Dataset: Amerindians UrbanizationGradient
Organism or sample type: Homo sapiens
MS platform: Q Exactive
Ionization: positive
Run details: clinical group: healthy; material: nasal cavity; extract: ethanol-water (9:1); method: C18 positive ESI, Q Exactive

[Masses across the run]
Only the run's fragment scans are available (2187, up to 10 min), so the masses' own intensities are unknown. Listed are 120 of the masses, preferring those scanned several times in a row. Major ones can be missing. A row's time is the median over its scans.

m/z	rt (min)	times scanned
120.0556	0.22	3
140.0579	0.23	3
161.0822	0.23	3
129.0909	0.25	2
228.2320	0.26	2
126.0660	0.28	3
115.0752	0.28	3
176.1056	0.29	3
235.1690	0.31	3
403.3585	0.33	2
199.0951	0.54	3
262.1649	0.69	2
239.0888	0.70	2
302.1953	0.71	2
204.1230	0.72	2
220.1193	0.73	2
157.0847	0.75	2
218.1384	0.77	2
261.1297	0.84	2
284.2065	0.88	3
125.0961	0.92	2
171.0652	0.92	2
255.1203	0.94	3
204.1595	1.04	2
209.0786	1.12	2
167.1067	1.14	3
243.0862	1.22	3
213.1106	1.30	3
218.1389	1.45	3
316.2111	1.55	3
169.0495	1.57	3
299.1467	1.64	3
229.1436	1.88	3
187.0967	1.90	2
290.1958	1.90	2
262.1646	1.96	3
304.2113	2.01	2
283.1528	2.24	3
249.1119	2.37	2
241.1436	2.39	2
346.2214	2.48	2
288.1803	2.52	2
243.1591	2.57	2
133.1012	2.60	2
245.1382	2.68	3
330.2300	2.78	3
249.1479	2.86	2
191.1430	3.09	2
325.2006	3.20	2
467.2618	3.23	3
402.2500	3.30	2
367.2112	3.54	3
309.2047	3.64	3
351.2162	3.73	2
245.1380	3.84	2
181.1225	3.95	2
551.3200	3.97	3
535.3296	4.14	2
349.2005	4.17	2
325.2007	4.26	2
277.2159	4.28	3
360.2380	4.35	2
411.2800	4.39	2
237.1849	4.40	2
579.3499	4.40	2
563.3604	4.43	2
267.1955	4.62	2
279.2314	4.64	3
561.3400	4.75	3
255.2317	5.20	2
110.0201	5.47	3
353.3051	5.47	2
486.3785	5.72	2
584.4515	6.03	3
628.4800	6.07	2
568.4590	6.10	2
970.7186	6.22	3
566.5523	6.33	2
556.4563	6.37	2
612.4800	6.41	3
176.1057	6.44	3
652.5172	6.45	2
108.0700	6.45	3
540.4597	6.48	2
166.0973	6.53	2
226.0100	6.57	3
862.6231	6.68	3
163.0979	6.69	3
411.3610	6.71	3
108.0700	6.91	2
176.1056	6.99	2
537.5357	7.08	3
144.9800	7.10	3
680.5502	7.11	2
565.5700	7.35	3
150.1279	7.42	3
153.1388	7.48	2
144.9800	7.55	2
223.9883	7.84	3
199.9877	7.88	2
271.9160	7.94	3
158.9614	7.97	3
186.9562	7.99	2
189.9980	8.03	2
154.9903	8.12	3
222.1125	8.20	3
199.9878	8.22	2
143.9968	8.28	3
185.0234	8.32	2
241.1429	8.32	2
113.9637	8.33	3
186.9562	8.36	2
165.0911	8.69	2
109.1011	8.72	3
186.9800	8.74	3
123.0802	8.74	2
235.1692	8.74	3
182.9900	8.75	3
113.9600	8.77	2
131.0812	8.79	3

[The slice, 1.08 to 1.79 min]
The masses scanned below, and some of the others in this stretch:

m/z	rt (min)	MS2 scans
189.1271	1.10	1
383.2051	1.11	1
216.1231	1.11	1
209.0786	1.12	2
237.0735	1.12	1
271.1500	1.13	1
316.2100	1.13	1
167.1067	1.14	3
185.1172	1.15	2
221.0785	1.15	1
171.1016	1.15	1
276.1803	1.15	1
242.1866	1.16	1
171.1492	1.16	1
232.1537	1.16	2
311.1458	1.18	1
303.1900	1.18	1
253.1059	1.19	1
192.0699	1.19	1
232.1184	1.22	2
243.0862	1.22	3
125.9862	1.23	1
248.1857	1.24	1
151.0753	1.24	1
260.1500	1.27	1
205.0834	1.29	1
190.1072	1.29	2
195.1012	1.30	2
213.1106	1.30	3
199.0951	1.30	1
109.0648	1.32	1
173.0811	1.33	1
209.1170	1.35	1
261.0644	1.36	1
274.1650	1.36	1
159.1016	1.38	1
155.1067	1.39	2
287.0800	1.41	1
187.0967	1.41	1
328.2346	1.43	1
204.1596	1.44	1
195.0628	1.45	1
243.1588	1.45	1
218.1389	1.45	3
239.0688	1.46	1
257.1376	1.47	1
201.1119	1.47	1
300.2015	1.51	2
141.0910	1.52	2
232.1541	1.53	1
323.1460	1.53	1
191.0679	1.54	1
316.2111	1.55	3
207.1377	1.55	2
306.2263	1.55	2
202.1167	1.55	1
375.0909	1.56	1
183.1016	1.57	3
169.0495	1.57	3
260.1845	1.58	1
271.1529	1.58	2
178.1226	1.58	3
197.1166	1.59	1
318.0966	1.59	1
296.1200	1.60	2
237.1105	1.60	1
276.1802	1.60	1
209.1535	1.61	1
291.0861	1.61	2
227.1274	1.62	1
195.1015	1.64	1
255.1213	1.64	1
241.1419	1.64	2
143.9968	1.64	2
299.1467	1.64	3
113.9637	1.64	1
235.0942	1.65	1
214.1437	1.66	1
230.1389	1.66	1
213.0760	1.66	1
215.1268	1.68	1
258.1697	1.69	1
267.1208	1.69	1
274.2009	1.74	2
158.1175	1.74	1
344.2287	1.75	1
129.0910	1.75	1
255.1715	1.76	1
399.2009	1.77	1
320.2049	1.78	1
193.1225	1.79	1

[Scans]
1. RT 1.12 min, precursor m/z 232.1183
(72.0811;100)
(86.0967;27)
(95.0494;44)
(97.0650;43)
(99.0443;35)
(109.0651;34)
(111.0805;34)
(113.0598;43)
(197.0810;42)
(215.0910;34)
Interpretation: Best ion formula, uncertain: C10H18NO5+.
Fragment ions:
- 72.0811 C4H10N+ loss of C6H8O5
- 86.0967 C5H12N+ loss of C5H6O5
- 95.0494 C6H7O+ loss of C4H11NO4
- 97.0650 C6H9O+ loss of C4H9NO4
- 99.0443 C5H7O2+ loss of C5H11NO3
- 109.0651 C7H9O+ loss of C3H9NO4
- 111.0805 C7H11O+ loss of C3H7NO4
- 113.0598 C6H9O2+ loss of C4H9NO3
- 197.0810 C10H13O4+ loss of H2O + NH3
- 215.0910 C10H15O5+ loss of NH3
Structure candidates for C10H14O5 [M+NH4]+, most likely first:
- Decarestrictine B, CC1CC2OC2C(O)CC(=O)CC(=O)O1 (14%)
- CC1OC(CC(=O)O)C2(C)OC(=O)CC12 (7%)
- 3-(3-acetyl-2-methyl-5-oxooxolan-2-yl)propanoic acid, CC(=O)C1CC(=O)OC1(C)CCC(=O)O (6%)
- other (73%)

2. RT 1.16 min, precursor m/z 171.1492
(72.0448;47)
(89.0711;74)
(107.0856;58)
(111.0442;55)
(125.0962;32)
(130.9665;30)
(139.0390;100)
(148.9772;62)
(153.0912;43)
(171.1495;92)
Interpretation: Best ion formula, uncertain: C9H19N2O+. This scan alone may not settle the call.

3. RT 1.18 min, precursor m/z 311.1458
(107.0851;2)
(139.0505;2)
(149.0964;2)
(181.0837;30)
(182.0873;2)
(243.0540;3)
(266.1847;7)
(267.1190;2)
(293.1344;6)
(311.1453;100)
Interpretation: Best ion formula, uncertain: C14H24NaO6+. This scan alone may not settle the call.
Fragment ions:
- 107.0851 C8H11+
- 181.0837 C8H14NaO3+ loss of C6H10O3
- 267.1190 C12H20NaO5+ loss of C2H4O
- 311.1453 precursor

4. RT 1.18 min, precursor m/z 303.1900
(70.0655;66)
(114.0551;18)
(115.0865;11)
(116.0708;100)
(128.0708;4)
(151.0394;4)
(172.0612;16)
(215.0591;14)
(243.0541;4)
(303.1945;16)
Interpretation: Best ion formula, uncertain: C14H27N2O5+. Class: Carboxylic acids and derivatives.
Fragment ions:
- 70.0655 C4H8N+
- 114.0551 C5H8NO2+ loss of C9H19NO3
- 115.0865 C5H11N2O+ loss of C9H16O4
- 116.0708 C5H10NO2+ loss of C9H17NO3
- 172.0612 C7H10NO4+ loss of C7H17NO
- 303.1945 precursor
Structure candidates for C14H26N2O5 [M+H]+, most likely first:
- 9-[[(1S)-4-amino-1-carboxybutyl]amino]-9-oxononanoic acid, NCCCC(NC(=O)CCCCCCCC(=O)O)C(=O)O (40%)
- other (60%)

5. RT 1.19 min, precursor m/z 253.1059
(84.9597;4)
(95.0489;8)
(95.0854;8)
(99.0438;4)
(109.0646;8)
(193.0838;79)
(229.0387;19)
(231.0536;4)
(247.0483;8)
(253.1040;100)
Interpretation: Best ion formula, uncertain: C11H18NaO5+.
Fragment ions:
- 95.0489 C6H7O+ loss of C5H11NaO4
- 95.0854 C7H11+ loss of C4H7NaO5
- 99.0438 C5H7O2+ loss of C6H11NaO3
- 109.0646 C7H9O+ loss of C4H9NaO4
- 193.0838 C9H14NaO3+ loss of C2H4O2
- 253.1040 precursor

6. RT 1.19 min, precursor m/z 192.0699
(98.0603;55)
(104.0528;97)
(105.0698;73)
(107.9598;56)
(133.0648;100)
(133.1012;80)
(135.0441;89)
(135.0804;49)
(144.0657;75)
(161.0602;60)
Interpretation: The ion is C7H14NO3S+. This scan alone may not settle the call. Much of the strong signal is not assigned to this ion.

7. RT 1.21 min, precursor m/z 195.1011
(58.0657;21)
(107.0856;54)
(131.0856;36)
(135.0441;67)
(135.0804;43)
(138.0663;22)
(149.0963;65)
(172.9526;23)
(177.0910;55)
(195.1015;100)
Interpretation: Likely formula C11H14O3 ([M+H]+, ion C11H15O3+).
Fragment ions:
- 107.0856 C8H11+ loss of C3H4O3
- 131.0856 C10H11+ loss of CH2O2 + H2O
- 135.0441 C8H7O2+ loss of C3H8O
- 177.0910 C11H13O2+ loss of H2O
- 195.1015 precursor

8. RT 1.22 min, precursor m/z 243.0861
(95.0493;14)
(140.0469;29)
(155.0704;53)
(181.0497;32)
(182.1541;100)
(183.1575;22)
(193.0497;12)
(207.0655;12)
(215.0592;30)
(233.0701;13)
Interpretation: The ion is C11H15O6+. Much of the strong signal is not assigned to this ion.

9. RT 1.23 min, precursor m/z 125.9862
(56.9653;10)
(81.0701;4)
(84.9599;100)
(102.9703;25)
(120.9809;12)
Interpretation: Probably not a sample metabolite as such: calcium adduct ion, CaC3H4NO2+.

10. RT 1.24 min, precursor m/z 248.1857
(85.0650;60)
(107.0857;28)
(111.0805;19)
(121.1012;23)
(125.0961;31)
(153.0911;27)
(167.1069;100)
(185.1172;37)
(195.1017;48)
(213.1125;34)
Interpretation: Likely formula C12H22O4 ([M+NH4]+, ion C12H26NO4+).
Fragment ions:
- 85.0650 C5H9O+ loss of C7H17NO3
- 107.0857 C8H11+
- 111.0805 C7H11O+
- 153.0911 C9H13O2+
- 167.1069 C10H15O2+
- 185.1172 C10H17O3+

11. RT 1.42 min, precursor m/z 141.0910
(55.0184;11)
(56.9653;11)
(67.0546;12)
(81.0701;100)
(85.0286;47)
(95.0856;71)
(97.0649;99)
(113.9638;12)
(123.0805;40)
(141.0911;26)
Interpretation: The ion is C8H13O2+.
Fragment ions:
- 55.0184 C3H3O+ loss of C5H10O
- 67.0546 C5H7+ loss of C3H6O2
- 81.0701 C6H9+ loss of C2H4O2
- 85.0286 C4H5O2+ loss of C4H8
- 95.0856 C7H11+ loss of CH2O2
- 97.0649 C6H9O+ loss of C2H4O
- 141.0911 precursor

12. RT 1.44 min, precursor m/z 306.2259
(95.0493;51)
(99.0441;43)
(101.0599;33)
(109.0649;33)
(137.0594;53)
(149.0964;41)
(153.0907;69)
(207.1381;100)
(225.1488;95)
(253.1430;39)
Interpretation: Best ion formula, uncertain: C15H32NO5+. This scan alone may not settle the call.
Fragment ions:
- 95.0493 C6H7O+
- 99.0441 C5H7O2+
- 101.0599 C5H9O2+
- 109.0649 C7H9O+
- 137.0594 C8H9O2+
- 153.0907 C9H13O2+
- 207.1381 C13H19O2+
- 225.1488 C13H21O3+

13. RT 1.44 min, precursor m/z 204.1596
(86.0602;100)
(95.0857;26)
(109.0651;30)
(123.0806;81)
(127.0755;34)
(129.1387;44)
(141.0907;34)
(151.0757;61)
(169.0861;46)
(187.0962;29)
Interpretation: The ion is C10H22NO3+.
Fragment ions:
- 95.0857 C7H11+
- 109.0651 C7H9O+
- 127.0755 C7H11O2+
- 141.0907 C8H13O2+

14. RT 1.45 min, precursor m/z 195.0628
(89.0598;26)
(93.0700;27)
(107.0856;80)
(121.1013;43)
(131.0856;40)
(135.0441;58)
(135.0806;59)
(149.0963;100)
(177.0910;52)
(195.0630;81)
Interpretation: Best ion formula, uncertain: C8H12NaO4+. This scan alone may not settle the call.

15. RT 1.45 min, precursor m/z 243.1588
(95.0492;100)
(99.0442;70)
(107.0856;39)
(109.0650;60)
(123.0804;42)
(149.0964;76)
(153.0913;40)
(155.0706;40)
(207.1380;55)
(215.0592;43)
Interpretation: Likely formula C13H22O4 ([M+H]+, ion C13H23O4+).
Fragment ions:
- 95.0492 C6H7O+ loss of C7H16O3
- 99.0442 C5H7O2+ loss of C8H16O2
- 107.0856 C8H11+ loss of C5H12O4
- 109.0650 C7H9O+ loss of C6H14O3
- 153.0913 C9H13O2+ loss of C4H10O2
- 155.0706 C8H11O3+ loss of C5H12O
- 207.1380 C13H19O2+ loss of 2 H2O

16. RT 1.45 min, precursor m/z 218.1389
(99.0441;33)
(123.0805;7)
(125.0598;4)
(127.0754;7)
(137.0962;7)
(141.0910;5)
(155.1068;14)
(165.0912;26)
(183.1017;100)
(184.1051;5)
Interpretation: Likely formula C10H16O4 ([M+NH4]+, ion C10H20NO4+).
Fragment ions:
- 99.0441 C5H7O2+ loss of C5H13NO2
- 125.0598 C7H9O2+
- 127.0754 C7H11O2+ loss of C3H9NO2
- 137.0962 C9H13O+
- 141.0910 C8H13O2+ loss of C2H7NO2
- 155.1068 C9H15O2+ loss of CH5NO2
- 165.0912 C10H13O2+ loss of 2 H2O + NH3
- 183.1017 C10H15O3+ loss of H2O + NH3
Structure candidates for C10H16O4 [M+NH4]+, most likely first:
- 6,9-dioxo-decanoic acid, CC(=O)CCC(=O)CCCCC(=O)O (18%)
- other (82%)

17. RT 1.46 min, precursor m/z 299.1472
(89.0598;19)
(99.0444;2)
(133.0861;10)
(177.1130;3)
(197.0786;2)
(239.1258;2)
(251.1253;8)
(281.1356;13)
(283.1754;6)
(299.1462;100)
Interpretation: Likely formula C13H24O6 ([M+Na]+, ion C13H24NaO6+).
Fragment ions:
- 89.0598 C4H9O2+
- 99.0444 C5H7O2+
- 177.1130 C8H17O4+ loss of C5H7NaO2
- 197.0786 C8H14NaO4+ loss of C5H10O2
- 239.1258 C11H20NaO4+ loss of C2H4O2
- 251.1253 C12H20NaO4+ loss of CH4O2
- 281.1356 C13H22NaO5+ loss of H2O
- 299.1462 precursor

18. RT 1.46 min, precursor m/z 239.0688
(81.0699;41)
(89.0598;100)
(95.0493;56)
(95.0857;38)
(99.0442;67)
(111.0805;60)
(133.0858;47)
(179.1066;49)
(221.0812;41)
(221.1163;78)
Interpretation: Elutes with scan 16, and the two masses fit one molecule, C10H16O4, as [M+NH4]+ there and [M+K]+ here. Without that clue: Fragments with one fitting formula: 95.0857 C7H11+, 89.0598 C4H9O2+, 81.0699 C6H9+. Possible markers: 89.0598 (polyethylene glycol unit). No formula scored well. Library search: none.

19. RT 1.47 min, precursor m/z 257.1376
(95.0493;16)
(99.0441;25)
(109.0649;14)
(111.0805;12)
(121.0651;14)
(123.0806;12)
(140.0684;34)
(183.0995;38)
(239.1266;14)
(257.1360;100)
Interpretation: Mass differences fit H2O to 239.1266, C6H10O4 to 111.0805. No formula scored well. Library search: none.

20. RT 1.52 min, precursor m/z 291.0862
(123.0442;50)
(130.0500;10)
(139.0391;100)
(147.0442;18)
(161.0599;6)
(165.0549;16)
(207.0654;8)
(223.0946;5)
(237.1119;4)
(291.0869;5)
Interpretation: Level 2: epicatechin | C15H14O6 | [M+H]+ | Oc1cc(O)c2c(c1)OC(c1ccc(O)c(O)c1)C(O)C2 Alternative with the same formula: 3`,4,4`,5,7-Pentahydroxyflavan (Oc1cc(O)c2c(c1)OC(c1ccc(O)c(O)c1)CC2O). Class: Flavonoids.
Fragment ions:
- 123.0442 C7H7O2+ loss of C8H8O4
- 139.0391 C7H7O3+ loss of C8H8O3
- 147.0442 C9H7O2+ loss of C6H8O4
- 161.0599 C10H9O2+ loss of C5H6O4
- 165.0549 C9H9O3+ loss of C6H6O3
- 207.0654 C11H11O4+ loss of C4H4O2
- 291.0869 precursor

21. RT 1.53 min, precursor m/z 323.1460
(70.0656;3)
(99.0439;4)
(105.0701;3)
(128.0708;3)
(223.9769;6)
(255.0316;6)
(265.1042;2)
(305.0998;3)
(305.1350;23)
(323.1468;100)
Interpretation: Mass differences fit H2O to 305.1350. Fragments with one fitting formula: 105.0701 C8H9+, 70.0656 C4H8N+. Candidate ion formulas, none certain: C12H23N2O8+ 0.13. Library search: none.

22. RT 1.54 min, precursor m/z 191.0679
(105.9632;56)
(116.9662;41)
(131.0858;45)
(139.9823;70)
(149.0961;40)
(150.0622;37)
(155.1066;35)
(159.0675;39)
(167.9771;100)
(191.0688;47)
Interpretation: Best ion formula, uncertain: C9H12NaO3+. This scan alone may not settle the call. Much of the strong signal is not assigned to this ion.

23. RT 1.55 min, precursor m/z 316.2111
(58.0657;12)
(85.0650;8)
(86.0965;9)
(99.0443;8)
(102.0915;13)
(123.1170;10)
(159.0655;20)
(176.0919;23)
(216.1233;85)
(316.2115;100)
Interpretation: [M+H]+ of C16H29NO5; best candidate, uncertain: COC(=O)CCC(=O)OCCN1C(C)(C)CC(O)CC1(C)C.
Fragment ions:
- 58.0657 C3H8N+
- 85.0650 C5H9O+
- 86.0965 C5H12N+
- 99.0443 C5H7O2+
- 102.0915 C5H12NO+
- 123.1170 C9H15+ loss of C7H15NO5
- 159.0655 C7H11O4+ loss of C9H19NO
- 176.0919 C7H14NO4+ loss of C9H16O
- 216.1233 C10H18NO4+ loss of C6H12O
- 316.2115 precursor
Structure candidates for C16H29NO5 [M+H]+, most likely first:
- COC(=O)CCC(=O)OCCN1C(C)(C)CC(O)CC1(C)C (63%)
- C=C(CC(=O)OC)OOCCN1C(C)(C)CC(O)CC1(C)C (6%)
- COC(=O)CCC(=O)OCCN1C(C)(C)CCC(O)C1(C)C (3%)
- other (28%)

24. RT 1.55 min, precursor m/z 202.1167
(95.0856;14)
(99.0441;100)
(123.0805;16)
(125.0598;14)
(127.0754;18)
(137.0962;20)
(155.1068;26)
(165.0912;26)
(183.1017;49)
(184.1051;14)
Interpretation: Likely formula C10H16O4 ([M+H]+, ion C10H17O4+). The selected precursor is its M+1 isotope peak.

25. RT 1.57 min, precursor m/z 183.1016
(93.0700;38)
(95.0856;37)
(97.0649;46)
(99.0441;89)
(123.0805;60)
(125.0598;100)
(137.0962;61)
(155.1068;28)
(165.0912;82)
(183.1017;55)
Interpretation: The ion is C10H15O3+.
Fragment ions:
- 93.0700 C7H9+ loss of C3H6O3
- 95.0856 C7H11+ loss of C3H4O3
- 97.0649 C6H9O+ loss of C4H6O2
- 99.0441 C5H7O2+ loss of C5H8O
- 125.0598 C7H9O2+ loss of C3H6O
- 137.0962 C9H13O+ loss of CH2O2
- 155.1068 C9H15O2+ loss of CO
- 165.0912 C10H13O2+ loss of H2O
- 183.1017 precursor

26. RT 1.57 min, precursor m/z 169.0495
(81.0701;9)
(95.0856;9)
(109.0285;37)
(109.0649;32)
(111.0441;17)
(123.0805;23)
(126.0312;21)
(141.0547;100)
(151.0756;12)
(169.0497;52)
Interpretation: The ion is C8H9O4+.
Fragment ions:
- 81.0701 C6H9+ loss of C2O4
- 109.0285 C6H5O2+ loss of C2H4O2
- 111.0441 C6H7O2+ loss of C2H2O2
- 126.0312 C6H6O3+•
- 141.0547 C7H9O3+ loss of CO
- 169.0497 precursor

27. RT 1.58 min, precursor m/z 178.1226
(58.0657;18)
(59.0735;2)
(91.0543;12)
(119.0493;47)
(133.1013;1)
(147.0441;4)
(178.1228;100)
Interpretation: The ion is C11H16NO+.
Fragment ions:
- 58.0657 C3H8N+ loss of C8H8O
- 91.0543 C7H7+ loss of C4H9NO
- 119.0493 C8H7O+ loss of C3H9N
- 178.1228 precursor
Structure candidates for C11H16NO [M]+, most likely first:
- (2-formylphenyl)methyl-trimethylazanium, C[N+](C)(C)Cc1ccccc1C=O (16%)
- trimethyl(phenacyl)azanium, C[N+](C)(C)CC(=O)c1ccccc1 (9%)
- (3-formylphenyl)methyl-trimethylazanium, C[N+](C)(C)Cc1cccc(C=O)c1 (6%)
- other (69%)

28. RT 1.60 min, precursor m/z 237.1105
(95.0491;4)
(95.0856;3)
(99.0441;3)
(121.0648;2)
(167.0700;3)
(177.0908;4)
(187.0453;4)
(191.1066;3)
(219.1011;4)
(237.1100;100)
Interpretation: Mass differences fit H2O to 219.1011, C2H4O2 to 177.0908. Fragments with one fitting formula: 95.0856 C7H11+. No formula scored well. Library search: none.

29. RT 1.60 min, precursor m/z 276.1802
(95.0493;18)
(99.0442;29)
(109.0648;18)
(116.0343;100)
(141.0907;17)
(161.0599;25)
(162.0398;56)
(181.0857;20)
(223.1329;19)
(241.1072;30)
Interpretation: A weak lead: CAR 6:0;O, C13H25NO5, [M+H]+. This scan alone may not settle the call.
Fragment ions:
- 95.0493 C6H7O+
- 99.0442 C5H7O2+ loss of C8H19NO3
- 109.0648 C7H9O+
- 116.0343 C4H6NO3+ loss of C9H20O2
- 141.0907 C8H13O2+ loss of C5H13NO3
- 162.0398 C5H8NO5+ loss of C8H18
- 181.0857 C10H13O3+
- 223.1329 C13H19O3+ loss of 2 H2O + NH3

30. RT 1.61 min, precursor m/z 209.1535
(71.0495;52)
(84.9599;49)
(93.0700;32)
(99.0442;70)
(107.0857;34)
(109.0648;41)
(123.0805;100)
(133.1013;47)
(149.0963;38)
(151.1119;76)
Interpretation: Likely formula C13H20O2 ([M+H]+, ion C13H21O2+).
Fragment ions:
- 71.0495 C4H7O+ loss of C9H14O
- 93.0700 C7H9+ loss of C6H12O2
- 99.0442 C5H7O2+ loss of C8H14
- 107.0857 C8H11+ loss of C5H10O2
- 109.0648 C7H9O+ loss of C6H12O
- 151.1119 C10H15O+ loss of C3H6O

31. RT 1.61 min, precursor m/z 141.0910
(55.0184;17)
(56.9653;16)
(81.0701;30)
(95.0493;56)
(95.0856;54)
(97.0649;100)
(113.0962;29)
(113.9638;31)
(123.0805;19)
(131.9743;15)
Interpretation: Likely formula C8H12O2 ([M+H]+, ion C8H13O2+).
Fragment ions:
- 55.0184 C3H3O+ loss of C5H10O
- 81.0701 C6H9+ loss of C2H4O2
- 95.0493 C6H7O+ loss of C2H6O
- 95.0856 C7H11+ loss of CH2O2
- 97.0649 C6H9O+ loss of C2H4O
- 113.0962 C7H13O+ loss of CO

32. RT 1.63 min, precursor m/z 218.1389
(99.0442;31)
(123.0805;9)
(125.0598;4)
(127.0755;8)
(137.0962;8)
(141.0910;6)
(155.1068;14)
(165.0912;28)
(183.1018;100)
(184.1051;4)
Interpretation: Likely formula C10H16O4 ([M+NH4]+, ion C10H20NO4+).
Fragment ions:
- 99.0442 C5H7O2+ loss of C5H13NO2
- 125.0598 C7H9O2+
- 127.0755 C7H11O2+ loss of C3H9NO2
- 137.0962 C9H13O+
- 141.0910 C8H13O2+ loss of C2H7NO2
- 155.1068 C9H15O2+ loss of CH5NO2
- 165.0912 C10H13O2+ loss of 2 H2O + NH3
- 183.1018 C10H15O3+ loss of H2O + NH3
Structure candidates for C10H16O4 [M+NH4]+, most likely first:
- 6,9-dioxo-decanoic acid, CC(=O)CCC(=O)CCCCC(=O)O (18%)
- other (82%)

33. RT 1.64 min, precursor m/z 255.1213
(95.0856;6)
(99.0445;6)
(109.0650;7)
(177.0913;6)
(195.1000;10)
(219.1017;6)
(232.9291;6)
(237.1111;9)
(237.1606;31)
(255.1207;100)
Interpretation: Mass differences fit H2O to 237.1111, C2H4O2 to 195.1000. Fragments with one fitting formula: 99.0445 C5H7O2+, 95.0856 C7H11+. No formula scored well. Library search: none.

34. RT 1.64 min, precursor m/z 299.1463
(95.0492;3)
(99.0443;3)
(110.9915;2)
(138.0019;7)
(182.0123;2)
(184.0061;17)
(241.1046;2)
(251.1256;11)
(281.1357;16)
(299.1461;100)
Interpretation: Best ion formula, uncertain: C13H24NaO6+.
Fragment ions:
- 95.0492 C6H7O+
- 99.0443 C5H7O2+
- 241.1046 C10H18NaO5+ loss of C3H6O
- 251.1256 C12H20NaO4+ loss of CH4O2
- 281.1357 C13H22NaO5+ loss of H2O
- 299.1461 precursor

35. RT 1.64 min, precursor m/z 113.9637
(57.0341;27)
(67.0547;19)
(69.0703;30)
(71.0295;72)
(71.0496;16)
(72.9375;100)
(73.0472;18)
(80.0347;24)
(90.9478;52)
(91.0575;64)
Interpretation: Probably not a sample metabolite as such: iron adduct ion, FeC2H4NO+. This scan alone may not settle the call.

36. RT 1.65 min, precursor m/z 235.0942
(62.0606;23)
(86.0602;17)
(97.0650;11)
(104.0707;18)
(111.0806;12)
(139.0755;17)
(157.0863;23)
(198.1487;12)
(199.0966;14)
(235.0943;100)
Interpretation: Likely formula C11H16O4 ([M+Na]+, ion C11H16NaO4+).
Fragment ions:
- 97.0650 C6H9O+ loss of C5H7NaO3
- 111.0806 C7H11O+ loss of C4H5NaO3
- 139.0755 C8H11O2+ loss of C3H5NaO2
- 157.0863 C8H13O3+ loss of C3H3NaO
- 199.0966 C10H15O4+ loss of CHNa
- 235.0943 precursor

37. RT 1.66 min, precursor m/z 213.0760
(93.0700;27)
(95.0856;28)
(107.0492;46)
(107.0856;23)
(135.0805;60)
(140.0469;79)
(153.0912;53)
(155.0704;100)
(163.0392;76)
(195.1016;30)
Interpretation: [M+H]+ of C10H12O5; best candidate, uncertain: Danielone, COc1cc(C(=O)CO)cc(OC)c1O.
Fragment ions:
- 93.0700 C7H9+ loss of C3H4O5
- 95.0856 C7H11+ loss of C3H2O5
- 107.0492 C7H7O+ loss of C3H6O4
- 107.0856 C8H11+ loss of C2H2O5
- 140.0469 C7H8O3+•
- 155.0704 C8H11O3+ loss of C2H2O2
- 163.0392 C9H7O3+
Structure candidates for C10H12O5 [M+H]+, most likely first:
- Danielone, COc1cc(C(=O)CO)cc(OC)c1O (64%)
- other (36%)

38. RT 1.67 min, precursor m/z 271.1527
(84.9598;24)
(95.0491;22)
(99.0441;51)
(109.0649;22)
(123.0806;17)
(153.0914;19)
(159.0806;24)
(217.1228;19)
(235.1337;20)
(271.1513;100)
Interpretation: No formula scored well. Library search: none.

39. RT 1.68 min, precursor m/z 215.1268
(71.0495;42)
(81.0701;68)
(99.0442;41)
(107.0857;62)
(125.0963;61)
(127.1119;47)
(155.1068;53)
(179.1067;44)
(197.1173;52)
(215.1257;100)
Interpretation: Mass differences fit H2O to 197.1173, 2 H2O to 179.1067, C2H4O2 to 155.1068. Fragments with one fitting formula: 107.0857 C8H11+, 81.0701 C6H9+, 71.0495 C4H7O+. No formula scored well. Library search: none.

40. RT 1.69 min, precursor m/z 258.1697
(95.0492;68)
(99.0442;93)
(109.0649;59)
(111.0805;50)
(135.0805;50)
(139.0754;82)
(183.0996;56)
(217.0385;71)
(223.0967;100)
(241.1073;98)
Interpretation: Likely formula C13H20O4 ([M+NH4]+, ion C13H24NO4+).
Fragment ions:
- 95.0492 C6H7O+ loss of C7H17NO3
- 99.0442 C5H7O2+ loss of C8H17NO2
- 109.0649 C7H9O+ loss of C6H15NO3
- 111.0805 C7H11O+ loss of C6H13NO3
- 139.0754 C8H11O2+ loss of C5H13NO2

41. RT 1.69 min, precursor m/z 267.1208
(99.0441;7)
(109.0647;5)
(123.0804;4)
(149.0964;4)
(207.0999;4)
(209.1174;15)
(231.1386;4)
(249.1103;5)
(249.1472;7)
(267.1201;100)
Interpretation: Mass differences fit H2O to 249.1103, C2H4O2 to 207.0999. No formula scored well. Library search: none.

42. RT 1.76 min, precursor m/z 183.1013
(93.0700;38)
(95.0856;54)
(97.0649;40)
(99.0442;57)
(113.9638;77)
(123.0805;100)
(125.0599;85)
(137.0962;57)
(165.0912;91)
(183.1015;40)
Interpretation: The ion is C10H15O3+.
Fragment ions:
- 93.0700 C7H9+ loss of C3H6O3
- 95.0856 C7H11+ loss of C3H4O3
- 97.0649 C6H9O+ loss of C4H6O2
- 99.0442 C5H7O2+ loss of C5H8O
- 125.0599 C7H9O2+ loss of C3H6O
- 137.0962 C9H13O+ loss of CH2O2
- 165.0912 C10H13O2+ loss of H2O
- 183.1015 precursor

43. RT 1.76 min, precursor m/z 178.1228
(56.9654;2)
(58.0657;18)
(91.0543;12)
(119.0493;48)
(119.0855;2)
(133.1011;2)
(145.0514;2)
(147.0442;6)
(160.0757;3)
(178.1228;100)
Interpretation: The ion is C11H16NO+.
Fragment ions:
- 58.0657 C3H8N+ loss of C8H8O
- 91.0543 C7H7+ loss of C4H9NO
- 119.0493 C8H7O+ loss of C3H9N
- 119.0855 C9H11+ loss of C2H5NO
- 178.1228 precursor
Structure candidates for C11H16NO [M]+, most likely first:
- (2-formylphenyl)methyl-trimethylazanium, C[N+](C)(C)Cc1ccccc1C=O (16%)
- trimethyl(phenacyl)azanium, C[N+](C)(C)CC(=O)c1ccccc1 (9%)
- (3-formylphenyl)methyl-trimethylazanium, C[N+](C)(C)Cc1cccc(C=O)c1 (6%)
- other (69%)

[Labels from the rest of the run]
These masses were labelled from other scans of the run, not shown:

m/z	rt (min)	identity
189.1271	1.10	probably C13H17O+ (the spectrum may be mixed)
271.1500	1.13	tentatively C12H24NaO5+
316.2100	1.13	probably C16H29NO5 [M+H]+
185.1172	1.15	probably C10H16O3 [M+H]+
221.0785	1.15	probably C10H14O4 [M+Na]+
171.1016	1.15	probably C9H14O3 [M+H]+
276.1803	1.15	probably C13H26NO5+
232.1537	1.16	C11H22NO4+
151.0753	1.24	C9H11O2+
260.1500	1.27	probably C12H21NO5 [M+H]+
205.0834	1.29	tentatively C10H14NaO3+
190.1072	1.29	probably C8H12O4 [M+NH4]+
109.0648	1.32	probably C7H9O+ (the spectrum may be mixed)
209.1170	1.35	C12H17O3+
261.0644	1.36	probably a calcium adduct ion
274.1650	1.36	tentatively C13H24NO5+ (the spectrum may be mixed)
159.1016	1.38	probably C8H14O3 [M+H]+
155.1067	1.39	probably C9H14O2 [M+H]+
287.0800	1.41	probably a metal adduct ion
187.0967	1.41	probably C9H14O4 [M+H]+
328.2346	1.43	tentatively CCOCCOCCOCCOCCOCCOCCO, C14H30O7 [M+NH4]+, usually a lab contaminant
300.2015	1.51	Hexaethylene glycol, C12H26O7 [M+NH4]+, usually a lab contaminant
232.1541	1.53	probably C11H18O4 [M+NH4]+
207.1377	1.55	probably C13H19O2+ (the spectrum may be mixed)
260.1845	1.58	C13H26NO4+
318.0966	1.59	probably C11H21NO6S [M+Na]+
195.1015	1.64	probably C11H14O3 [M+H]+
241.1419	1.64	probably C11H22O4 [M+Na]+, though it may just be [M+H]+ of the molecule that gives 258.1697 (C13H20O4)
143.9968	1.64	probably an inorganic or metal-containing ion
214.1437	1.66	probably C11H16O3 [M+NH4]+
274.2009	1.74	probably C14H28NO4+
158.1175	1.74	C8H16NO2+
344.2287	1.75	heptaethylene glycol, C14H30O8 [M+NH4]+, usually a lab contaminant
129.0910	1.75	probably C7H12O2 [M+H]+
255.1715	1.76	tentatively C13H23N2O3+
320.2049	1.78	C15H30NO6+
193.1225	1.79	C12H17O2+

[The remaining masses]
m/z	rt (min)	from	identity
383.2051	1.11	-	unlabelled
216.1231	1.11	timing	probably [M+NH4]+ of the molecule that gives 221.0785 (C10H14O4)
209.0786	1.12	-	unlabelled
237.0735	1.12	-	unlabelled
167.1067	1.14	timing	probably [M+H-H2O]+ of the molecule that gives 185.1172 (C10H16O3)
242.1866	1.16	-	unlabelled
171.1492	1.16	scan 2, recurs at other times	tentatively C9H19N2O+ (perhaps background, or a peak's tail)
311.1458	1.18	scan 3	tentatively C14H24NaO6+
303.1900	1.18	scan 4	tentatively C14H27N2O5+
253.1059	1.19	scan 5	tentatively C11H18NaO5+
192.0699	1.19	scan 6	probably C7H14NO3S+ (the spectrum may be mixed)
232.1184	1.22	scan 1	tentatively C10H18NO5+
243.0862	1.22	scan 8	probably C11H15O6+ (the spectrum may be mixed)
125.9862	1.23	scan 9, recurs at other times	probably a calcium adduct ion (perhaps background, or a peak's tail)
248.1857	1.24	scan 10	probably C12H22O4 [M+NH4]+
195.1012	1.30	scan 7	probably C11H14O3 [M+H]+
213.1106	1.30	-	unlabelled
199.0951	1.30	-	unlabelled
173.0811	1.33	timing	probably [M+H]+ of the molecule that gives 190.1072 (C8H12O4)
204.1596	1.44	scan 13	C10H22NO3+
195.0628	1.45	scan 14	tentatively C8H12NaO4+
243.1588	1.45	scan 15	probably C13H22O4 [M+H]+
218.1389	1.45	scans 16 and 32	probably C10H16O4 [M+NH4]+
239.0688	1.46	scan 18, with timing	probably [M+K]+ of the molecule that gives 218.1389 (C10H16O4)
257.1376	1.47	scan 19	unlabelled
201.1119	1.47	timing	probably [M+H]+ of the molecule that gives 218.1389 (C10H16O4)
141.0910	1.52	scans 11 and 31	probably C8H12O2 [M+H]+
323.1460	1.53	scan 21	unlabelled
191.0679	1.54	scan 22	tentatively C9H12NaO3+ (the spectrum may be mixed)
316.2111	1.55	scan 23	tentatively COC(=O)CCC(=O)OCCN1C(C)(C)CC(O)CC1(C)C, C16H29NO5 [M+H]+, usually a lab contaminant
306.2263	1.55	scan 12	tentatively C15H32NO5+
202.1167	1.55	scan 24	perhaps an isotope peak of C10H17O4+
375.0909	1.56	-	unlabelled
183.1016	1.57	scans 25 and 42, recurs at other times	C10H15O3+ (perhaps background, or a peak's tail)
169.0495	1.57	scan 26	C8H9O4+
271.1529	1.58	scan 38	unlabelled
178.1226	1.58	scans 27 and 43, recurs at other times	C11H16NO+ (perhaps background, or a peak's tail)
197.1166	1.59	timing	probably [M+H]+ of the molecule that gives 214.1437 (C11H16O3)
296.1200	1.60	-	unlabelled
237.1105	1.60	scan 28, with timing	probably [M+Na]+ of the molecule that gives 232.1541 (C11H18O4)
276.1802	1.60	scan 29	tentatively CAR 6:0;O, C13H25NO5 [M+H]+
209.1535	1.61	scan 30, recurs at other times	probably C13H20O2 [M+H]+ (perhaps background, or a peak's tail)
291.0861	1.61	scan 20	putatively epicatechin or an isomer, C15H14O6 [M+H]+
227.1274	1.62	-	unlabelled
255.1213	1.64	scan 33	unlabelled
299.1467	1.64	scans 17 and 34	probably C13H24O6 [M+Na]+
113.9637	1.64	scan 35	probably an iron adduct ion
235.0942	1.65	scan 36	probably C11H16O4 [M+Na]+
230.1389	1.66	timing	probably [M+NH4]+ of the molecule that gives 235.0942 (C11H16O4)
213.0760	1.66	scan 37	tentatively Danielone, C10H12O5 [M+H]+
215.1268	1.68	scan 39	unlabelled
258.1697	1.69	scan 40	probably C13H20O4 [M+NH4]+
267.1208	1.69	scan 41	unlabelled
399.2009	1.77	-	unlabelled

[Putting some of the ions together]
- At 1.15 min, 2 masses probably come from one molecule, C10H16O3: 185.1172 [M+H]+ and 167.1067 [M+H-H2O]+.
- At 1.15 min, 2 masses probably come from one molecule, C10H14O4: 221.0785 [M+Na]+ and 216.1231 [M+NH4]+.
- At 1.29 min, 2 masses probably come from one molecule, C8H12O4: 190.1072 [M+NH4]+ and 173.0811 [M+H]+.
- At 1.45 min, 3 masses probably come from one molecule, C10H16O4: 218.1389 [M+NH4]+, 201.1119 [M+H]+ and 239.0688 [M+K]+.
- At 1.53 min, 2 masses probably come from one molecule, C11H18O4: 232.1541 [M+NH4]+ and 237.1105 [M+Na]+.
- At 1.65 min, 2 masses probably come from one molecule, C11H16O4: 235.0942 [M+Na]+ and 230.1389 [M+NH4]+.
- At 1.66 min, 2 masses probably come from one molecule, C11H16O3: 214.1437 [M+NH4]+ and 197.1166 [M+H]+.